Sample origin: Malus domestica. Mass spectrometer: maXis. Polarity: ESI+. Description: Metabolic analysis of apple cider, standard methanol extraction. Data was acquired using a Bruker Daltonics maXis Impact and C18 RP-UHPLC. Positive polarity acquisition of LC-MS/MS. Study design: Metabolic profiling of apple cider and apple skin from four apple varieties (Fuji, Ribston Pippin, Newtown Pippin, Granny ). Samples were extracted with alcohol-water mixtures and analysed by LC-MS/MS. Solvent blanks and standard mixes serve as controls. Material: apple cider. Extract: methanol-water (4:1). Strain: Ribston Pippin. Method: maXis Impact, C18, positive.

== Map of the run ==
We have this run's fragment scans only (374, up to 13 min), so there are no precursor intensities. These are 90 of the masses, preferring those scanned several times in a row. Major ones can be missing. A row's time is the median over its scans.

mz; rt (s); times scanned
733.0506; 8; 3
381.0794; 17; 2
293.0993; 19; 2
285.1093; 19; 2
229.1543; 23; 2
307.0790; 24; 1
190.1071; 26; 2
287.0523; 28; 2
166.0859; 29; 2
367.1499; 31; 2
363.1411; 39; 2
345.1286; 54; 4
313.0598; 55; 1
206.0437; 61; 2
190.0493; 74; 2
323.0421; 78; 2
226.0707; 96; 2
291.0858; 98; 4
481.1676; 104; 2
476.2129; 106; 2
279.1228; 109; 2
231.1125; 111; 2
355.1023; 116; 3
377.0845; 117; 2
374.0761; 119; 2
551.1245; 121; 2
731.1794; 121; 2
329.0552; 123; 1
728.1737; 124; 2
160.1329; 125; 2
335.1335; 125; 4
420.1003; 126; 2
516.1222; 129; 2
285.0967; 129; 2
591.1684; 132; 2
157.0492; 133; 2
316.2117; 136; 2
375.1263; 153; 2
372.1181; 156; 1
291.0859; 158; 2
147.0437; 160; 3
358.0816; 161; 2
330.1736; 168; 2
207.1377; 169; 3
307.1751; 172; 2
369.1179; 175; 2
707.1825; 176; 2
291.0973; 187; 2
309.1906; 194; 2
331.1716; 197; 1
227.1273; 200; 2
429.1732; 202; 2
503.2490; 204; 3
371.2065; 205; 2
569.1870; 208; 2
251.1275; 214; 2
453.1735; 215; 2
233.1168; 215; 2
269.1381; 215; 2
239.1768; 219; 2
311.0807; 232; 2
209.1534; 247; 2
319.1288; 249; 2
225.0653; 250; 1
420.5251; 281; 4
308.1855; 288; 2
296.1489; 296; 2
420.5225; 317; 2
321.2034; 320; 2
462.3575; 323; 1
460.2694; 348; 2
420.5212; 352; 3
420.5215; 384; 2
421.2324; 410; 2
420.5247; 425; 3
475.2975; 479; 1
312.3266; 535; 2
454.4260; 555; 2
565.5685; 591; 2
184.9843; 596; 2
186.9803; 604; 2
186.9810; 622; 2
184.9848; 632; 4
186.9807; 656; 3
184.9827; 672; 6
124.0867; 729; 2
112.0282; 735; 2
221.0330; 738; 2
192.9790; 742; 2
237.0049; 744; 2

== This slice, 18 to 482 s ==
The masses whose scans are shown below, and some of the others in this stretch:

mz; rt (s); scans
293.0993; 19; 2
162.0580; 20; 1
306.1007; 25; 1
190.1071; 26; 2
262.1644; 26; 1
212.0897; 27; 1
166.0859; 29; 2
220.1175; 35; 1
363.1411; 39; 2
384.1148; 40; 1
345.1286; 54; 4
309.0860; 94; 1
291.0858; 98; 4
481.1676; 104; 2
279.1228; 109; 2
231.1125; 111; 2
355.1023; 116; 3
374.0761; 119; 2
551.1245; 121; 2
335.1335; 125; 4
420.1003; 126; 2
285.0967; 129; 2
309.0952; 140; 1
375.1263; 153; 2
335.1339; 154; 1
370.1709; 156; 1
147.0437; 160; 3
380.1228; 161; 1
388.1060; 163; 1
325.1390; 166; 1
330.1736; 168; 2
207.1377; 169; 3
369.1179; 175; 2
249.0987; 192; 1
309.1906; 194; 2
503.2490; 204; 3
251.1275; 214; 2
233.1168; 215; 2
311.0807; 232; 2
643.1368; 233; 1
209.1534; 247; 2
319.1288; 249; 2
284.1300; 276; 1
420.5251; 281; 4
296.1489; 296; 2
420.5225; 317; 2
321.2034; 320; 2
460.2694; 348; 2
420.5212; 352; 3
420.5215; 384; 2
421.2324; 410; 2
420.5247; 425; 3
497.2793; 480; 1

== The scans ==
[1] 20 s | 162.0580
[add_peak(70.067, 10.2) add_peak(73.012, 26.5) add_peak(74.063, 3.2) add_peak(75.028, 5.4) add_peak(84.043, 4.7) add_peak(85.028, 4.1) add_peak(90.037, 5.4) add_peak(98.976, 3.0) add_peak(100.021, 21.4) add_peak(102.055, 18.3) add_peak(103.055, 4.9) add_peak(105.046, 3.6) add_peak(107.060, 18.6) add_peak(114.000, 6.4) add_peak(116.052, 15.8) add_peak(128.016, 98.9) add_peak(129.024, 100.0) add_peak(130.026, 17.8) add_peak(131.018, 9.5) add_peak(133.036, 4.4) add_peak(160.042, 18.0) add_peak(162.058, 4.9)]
Fragments: 128.016 C5H6NOS+, 116.052 C5H10NS+, 114.000 C4H4NOS+, 102.055 C4H8NO2+, 100.021 C4H6NS+, 90.037 C3H8NS+. The ion is C6H12NO2S+. Likely class: Carboxylic acids and derivatives.

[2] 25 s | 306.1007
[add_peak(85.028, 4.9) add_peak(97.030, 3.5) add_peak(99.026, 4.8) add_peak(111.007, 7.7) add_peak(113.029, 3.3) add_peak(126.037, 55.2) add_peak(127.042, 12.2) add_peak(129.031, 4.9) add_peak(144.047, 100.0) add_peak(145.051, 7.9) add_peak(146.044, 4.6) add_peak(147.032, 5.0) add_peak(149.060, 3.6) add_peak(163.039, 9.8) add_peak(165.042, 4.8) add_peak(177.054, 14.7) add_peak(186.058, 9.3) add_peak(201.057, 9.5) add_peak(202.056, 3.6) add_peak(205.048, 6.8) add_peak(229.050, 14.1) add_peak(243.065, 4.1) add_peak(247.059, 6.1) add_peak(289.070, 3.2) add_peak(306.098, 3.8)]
Peaks explained: 177.054 C10H9O3+, 163.039 C9H7O3+, 144.047 C6H10NOS+, 126.037 C6H8NS+. C12H20NO6S+; most likely C12H19NO6S as [M+H]+. No structure assigned.
Structure candidates for C12H19NO6S [M+H]+, most likely first:
  Cc1ncsc1CCOC1OC(CO)C(O)C(O)C1O (in silico), p=20%
  something else, p=80%

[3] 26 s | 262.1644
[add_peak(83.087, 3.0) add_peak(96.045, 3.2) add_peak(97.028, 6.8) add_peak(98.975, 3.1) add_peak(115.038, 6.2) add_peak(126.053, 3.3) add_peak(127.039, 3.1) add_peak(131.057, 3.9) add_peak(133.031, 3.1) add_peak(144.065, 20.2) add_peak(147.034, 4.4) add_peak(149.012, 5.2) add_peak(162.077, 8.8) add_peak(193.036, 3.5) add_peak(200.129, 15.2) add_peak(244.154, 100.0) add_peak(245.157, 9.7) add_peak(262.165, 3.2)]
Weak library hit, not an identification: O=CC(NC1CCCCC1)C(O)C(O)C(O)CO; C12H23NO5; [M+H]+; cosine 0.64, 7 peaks. Candidate ion formulas, none certain: C12H24NO5+, score 0.94. Top candidate: [M+H]+ of C12H23NO5. Under C12H24NO5+: fragments: 244.154 C12H22NO4+, 162.077 C6H12NO4+, 144.065 C6H10NO3+. Neutral losses: H2O to 244.154.

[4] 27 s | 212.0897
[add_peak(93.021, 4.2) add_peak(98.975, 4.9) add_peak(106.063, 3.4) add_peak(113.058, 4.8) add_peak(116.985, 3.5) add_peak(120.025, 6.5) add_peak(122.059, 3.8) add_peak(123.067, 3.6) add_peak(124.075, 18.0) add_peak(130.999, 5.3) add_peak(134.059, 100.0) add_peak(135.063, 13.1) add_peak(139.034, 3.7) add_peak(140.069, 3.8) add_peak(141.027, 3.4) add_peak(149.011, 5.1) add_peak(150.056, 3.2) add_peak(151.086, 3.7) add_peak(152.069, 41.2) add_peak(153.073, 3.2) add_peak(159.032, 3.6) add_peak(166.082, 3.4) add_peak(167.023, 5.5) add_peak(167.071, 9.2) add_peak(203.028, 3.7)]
C8H15NNaO4+; most likely C8H15NO4 as [M+Na]+. No structure assigned. Another ion of the same compound would help confirm this.

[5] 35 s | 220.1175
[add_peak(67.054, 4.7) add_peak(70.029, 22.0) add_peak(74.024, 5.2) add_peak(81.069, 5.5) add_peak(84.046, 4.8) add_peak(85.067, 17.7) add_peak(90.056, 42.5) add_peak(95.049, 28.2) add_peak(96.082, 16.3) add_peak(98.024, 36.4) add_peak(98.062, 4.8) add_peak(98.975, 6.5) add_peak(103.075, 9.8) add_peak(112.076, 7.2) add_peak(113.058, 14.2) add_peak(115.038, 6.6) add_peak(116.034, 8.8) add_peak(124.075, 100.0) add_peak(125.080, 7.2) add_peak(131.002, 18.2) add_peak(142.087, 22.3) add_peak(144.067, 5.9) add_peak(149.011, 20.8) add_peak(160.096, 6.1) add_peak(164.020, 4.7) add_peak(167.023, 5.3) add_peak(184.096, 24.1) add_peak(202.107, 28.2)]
Assigned product ions: 124.075 C7H10NO+, 98.024 C4H4NO2+, 95.049 C6H7O+, 90.056 C3H8NO2+. Tentative: pantothenic acid (C9H17NO5, [M+H]+), CC(C)(CO)C(O)C(=O)NCCC(=O)O, or a close isomer. Belongs to Organooxygen compounds.

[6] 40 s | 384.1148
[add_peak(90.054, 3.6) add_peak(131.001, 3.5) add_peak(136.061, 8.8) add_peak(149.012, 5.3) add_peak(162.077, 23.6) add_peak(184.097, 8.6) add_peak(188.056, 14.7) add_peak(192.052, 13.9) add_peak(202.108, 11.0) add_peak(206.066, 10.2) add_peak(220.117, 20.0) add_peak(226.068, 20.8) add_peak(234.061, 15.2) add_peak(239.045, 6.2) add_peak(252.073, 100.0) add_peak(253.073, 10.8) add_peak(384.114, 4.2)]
Losses: C5H8O4 (an anhydropentose) to 252.073. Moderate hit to S-N6-succinyladenosine, O=C(O)CC(Nc1ncnc2c1ncn2C1OC(CO)C(O)C1O)C(=O)O; C14H17N5O8 as [M+H]+. The formula is firmer than the structure. Belongs to Purine nucleosides.

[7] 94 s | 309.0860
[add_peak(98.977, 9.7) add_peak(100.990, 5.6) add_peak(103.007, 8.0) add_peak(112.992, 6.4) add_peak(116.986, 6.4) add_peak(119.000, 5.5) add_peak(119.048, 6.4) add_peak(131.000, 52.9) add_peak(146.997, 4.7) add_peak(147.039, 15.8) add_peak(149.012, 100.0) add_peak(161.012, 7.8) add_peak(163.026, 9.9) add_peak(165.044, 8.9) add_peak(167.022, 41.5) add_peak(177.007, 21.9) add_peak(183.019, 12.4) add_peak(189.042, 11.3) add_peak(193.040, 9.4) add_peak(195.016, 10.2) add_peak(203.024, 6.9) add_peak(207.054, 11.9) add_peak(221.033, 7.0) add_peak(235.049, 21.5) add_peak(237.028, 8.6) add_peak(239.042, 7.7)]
Reads as metal adduct ion.

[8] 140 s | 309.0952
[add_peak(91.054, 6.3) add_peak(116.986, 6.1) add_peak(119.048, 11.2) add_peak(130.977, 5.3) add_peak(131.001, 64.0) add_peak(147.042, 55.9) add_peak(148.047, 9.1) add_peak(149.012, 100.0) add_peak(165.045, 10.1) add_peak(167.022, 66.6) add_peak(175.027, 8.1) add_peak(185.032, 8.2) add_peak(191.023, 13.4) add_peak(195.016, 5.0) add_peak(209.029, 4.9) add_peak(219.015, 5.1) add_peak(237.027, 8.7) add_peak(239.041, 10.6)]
Ion formula probably C15H17O7+. This scan alone may not settle the call. Some main peaks are unassigned, so the spectrum may be mixed.

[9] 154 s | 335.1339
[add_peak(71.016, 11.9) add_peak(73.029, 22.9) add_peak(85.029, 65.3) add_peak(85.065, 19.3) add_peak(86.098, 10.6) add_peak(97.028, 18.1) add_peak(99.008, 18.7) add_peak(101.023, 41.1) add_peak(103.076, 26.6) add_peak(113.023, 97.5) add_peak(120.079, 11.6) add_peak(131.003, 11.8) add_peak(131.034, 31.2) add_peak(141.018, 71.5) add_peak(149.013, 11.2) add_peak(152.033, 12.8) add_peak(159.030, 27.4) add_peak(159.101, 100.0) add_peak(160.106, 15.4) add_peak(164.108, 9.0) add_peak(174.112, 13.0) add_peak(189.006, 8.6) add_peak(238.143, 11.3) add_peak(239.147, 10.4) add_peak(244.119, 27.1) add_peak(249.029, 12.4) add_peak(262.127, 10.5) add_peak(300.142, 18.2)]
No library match. Formula: undetermined. Neutral losses: C6H8O6 to 159.101. Low-mass fragments fit 113.023 C5H5O3+, 103.076 C5H11O2+, 101.023 C4H5O3+, 99.008 C4H3O3+, 85.065 C5H9O+.

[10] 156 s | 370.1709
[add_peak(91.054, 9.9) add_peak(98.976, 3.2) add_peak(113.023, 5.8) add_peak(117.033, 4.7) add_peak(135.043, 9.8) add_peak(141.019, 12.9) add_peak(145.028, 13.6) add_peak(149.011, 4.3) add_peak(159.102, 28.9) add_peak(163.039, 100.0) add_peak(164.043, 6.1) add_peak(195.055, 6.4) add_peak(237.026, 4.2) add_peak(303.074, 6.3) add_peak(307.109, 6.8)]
Ion formula probably C14H28NO10+. Another ion of the same compound would help confirm this.

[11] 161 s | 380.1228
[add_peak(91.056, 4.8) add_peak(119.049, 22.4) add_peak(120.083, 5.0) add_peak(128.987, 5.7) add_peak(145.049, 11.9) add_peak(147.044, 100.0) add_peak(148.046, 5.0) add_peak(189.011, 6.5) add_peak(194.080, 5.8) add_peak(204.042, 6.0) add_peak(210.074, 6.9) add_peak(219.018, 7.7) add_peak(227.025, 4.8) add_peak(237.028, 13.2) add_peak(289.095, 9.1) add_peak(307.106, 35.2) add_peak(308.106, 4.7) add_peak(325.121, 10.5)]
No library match. Candidate ion formulas, none certain: C16H24NNaO6P+, score 0.12.

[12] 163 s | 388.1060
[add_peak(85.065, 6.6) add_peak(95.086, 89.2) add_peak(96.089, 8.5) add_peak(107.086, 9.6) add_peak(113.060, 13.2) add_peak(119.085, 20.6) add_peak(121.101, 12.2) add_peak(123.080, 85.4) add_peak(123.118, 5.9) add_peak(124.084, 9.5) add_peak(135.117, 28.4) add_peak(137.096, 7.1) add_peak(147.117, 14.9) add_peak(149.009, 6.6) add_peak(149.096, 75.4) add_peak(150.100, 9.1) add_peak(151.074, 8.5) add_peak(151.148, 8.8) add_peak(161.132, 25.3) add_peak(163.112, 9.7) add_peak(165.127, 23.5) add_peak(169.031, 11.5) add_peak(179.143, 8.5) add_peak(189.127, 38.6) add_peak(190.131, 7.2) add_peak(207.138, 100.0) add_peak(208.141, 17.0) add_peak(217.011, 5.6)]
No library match. Candidate ion formulas, none certain: C16H22NO8S+, score 0.50. Low-mass fragments fit 161.132 C12H17+, 135.117 C10H15+, 123.080 C8H11O+, 119.085 C9H11+, 95.086 C7H11+.

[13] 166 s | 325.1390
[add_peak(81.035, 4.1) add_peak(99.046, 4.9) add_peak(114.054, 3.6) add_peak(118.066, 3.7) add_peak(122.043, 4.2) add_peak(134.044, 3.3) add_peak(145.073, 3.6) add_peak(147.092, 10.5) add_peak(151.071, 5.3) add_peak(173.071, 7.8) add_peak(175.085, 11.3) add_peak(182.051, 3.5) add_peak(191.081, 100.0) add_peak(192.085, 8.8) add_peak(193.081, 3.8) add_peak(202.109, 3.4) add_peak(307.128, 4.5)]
Assigned product ions: 191.081 C10H11N2O2+, 173.071 C10H9N2O+, 151.071 C4H11N2O4+, 147.092 C9H11N2+. Likely Quinoxalinedione + 2Methyl +, Cc1cc2[nH]c(=O)c(=O)n(CC(O)C(O)C(O)CO)c2cc1C (C15H20N2O6, [M+H]+). Likely class: Diazanaphthalenes.
Structure candidates for C15H20N2O6 [M+H]+, most likely first:
  Quinoxalinedione + 2Methyl +, Cc1cc2[nH]c(=O)c(=O)n(CC(O)C(O)C(O)CO)c2cc1C, p=76%
  Cc1cc2[nH]c(=O)c(=O)[nH]c2c(CC(O)C(O)C(O)CO)c1C, p=5%
  something else, p=19%

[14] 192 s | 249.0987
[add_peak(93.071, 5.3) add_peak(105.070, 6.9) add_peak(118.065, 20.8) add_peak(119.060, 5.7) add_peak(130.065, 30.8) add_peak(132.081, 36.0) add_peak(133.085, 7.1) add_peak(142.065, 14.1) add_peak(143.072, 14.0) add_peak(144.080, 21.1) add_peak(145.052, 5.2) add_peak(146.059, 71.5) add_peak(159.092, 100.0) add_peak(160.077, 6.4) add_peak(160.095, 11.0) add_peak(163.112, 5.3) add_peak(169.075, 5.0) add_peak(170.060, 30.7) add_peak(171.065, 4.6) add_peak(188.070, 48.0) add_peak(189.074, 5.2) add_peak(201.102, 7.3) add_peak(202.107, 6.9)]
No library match. Candidate ion formulas, none certain: C11H13N4O3+, score 0.33. Low-mass fragments fit 159.092 C10H11N2+, 144.080 C10H10N+, 132.081 C9H10N+, 130.065 C9H8N+, 118.065 C8H8N+.

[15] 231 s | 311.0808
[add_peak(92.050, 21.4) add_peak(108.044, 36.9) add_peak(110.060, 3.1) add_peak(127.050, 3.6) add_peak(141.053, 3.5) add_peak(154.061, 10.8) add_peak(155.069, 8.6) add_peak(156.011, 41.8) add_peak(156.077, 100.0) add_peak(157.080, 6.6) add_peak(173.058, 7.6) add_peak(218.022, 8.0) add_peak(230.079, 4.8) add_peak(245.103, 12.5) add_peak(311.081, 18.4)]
Fragments: 156.077 C6H10N3O2+, 156.011 C6H6NO2S+, 108.044 C6H6NO+. Likely Sulfadimethoxine, COc1cc(NS(=O)(=O)c2ccc(N)cc2)nc(OC)n1 (C12H14N4O4S, [M+H]+). Likely class: Benzene and substituted derivatives.
Structure candidates for C12H14N4O4S [M+H]+, most likely first:
  Sulfadimethoxine, COc1cc(NS(=O)(=O)c2ccc(N)cc2)nc(OC)n1, p=79%
  sulphamoprine, COc1cc(OC)nc(NS(=O)(=O)c2ccc(N)cc2)n1, p=9%
  Sulfadoxine, COc1ncnc(NS(=O)(=O)c2ccc(N)cc2)c1OC, p=5%
  something else, p=7%

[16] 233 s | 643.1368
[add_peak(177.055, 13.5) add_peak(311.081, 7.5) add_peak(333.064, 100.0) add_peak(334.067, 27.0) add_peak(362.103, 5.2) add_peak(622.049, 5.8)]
Elutes with scan 15, and the two masses fit one molecule, C12H14N4O4S, as [M+H]+ there and [2M+Na]+ here. That would make the ion C24H28N8NaO8S2+.

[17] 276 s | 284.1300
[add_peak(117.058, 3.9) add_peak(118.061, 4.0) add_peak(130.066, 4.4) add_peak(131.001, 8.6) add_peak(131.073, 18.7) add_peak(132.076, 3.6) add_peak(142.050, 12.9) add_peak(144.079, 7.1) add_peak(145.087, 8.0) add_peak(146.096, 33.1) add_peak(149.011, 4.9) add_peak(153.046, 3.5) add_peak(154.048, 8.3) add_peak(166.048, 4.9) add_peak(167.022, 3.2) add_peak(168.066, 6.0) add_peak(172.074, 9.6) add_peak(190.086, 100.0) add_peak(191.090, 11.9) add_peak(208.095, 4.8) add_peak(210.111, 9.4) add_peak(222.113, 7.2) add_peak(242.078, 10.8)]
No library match. Formula: undetermined. Low-mass fragments fit 146.096 C10H12N+, 142.050 C6H8NO3+.

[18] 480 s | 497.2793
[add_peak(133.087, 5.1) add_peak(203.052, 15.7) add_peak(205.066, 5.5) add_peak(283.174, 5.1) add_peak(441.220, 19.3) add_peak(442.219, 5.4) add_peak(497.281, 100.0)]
Ion formula probably C32H37N2O3+. This scan alone may not settle the call.

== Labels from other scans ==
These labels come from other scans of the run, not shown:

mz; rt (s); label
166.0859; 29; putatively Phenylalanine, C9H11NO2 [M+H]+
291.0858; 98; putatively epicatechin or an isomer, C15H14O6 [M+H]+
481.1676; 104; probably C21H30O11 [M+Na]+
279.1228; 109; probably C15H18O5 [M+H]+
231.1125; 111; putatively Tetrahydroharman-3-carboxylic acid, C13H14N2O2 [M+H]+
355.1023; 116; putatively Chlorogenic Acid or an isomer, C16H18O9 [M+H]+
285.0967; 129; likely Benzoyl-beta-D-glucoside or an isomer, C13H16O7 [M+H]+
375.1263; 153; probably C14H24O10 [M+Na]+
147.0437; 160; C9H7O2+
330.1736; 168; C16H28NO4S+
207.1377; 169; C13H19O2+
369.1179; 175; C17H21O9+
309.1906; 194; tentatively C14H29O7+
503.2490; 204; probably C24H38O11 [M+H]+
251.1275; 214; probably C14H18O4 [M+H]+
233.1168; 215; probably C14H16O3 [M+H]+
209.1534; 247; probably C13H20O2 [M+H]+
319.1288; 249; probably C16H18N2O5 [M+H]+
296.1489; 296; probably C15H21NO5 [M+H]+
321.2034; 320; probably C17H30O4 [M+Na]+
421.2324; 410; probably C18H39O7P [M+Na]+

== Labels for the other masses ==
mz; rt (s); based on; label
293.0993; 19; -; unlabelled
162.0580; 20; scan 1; C6H12NO2S+
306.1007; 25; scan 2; probably C12H19NO6S [M+H]+
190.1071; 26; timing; probably [M+H]+ of the molecule that gives 212.0897 (C8H15NO4)
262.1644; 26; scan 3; unlabelled
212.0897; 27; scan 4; probably C8H15NO4 [M+Na]+
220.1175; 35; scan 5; tentatively pantothenic acid or an isomer, C9H17NO5 [M+H]+
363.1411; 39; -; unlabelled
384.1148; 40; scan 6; tentatively S-N6-succinyladenosine or an isomer, C14H17N5O8 [M+H]+
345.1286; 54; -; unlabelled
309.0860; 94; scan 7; probably a metal adduct ion
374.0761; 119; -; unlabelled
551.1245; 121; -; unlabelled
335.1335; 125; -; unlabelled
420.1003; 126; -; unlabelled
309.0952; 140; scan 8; tentatively C15H17O7+ (the spectrum may be mixed)
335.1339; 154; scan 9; unlabelled
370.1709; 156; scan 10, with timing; probably [M+NH4]+ of the molecule that gives 375.1263 (C14H24O10)
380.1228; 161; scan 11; unlabelled
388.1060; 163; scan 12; unlabelled
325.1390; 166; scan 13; likely Quinoxalinedione + 2Methyl +, C15H20N2O6 [M+H]+
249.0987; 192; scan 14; unlabelled
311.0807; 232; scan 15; likely Sulfadimethoxine, C12H14N4O4S [M+H]+, often an added standard
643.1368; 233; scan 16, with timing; probably [2M+Na]+ of the molecule that gives 311.0807 (likely Sulfadimethoxine), often an added standard
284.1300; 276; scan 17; unlabelled
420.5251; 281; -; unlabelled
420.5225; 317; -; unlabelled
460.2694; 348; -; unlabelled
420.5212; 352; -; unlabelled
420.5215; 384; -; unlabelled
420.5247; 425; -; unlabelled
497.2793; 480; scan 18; tentatively C32H37N2O3+

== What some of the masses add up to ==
- At 27 s, 2 masses probably come from one molecule, C8H15NO4: 212.0897 [M+Na]+ and 190.1071 [M+H]+.
- At 153 s, 2 masses probably come from one molecule, C14H24O10: 375.1263 [M+Na]+ and 370.1709 [M+NH4]+.
- At 232 s, 2 masses probably come from one molecule, likely Sulfadimethoxine (C12H14N4O4S), often an added standard: 311.0807 [M+H]+ and 643.1368 [2M+Na]+.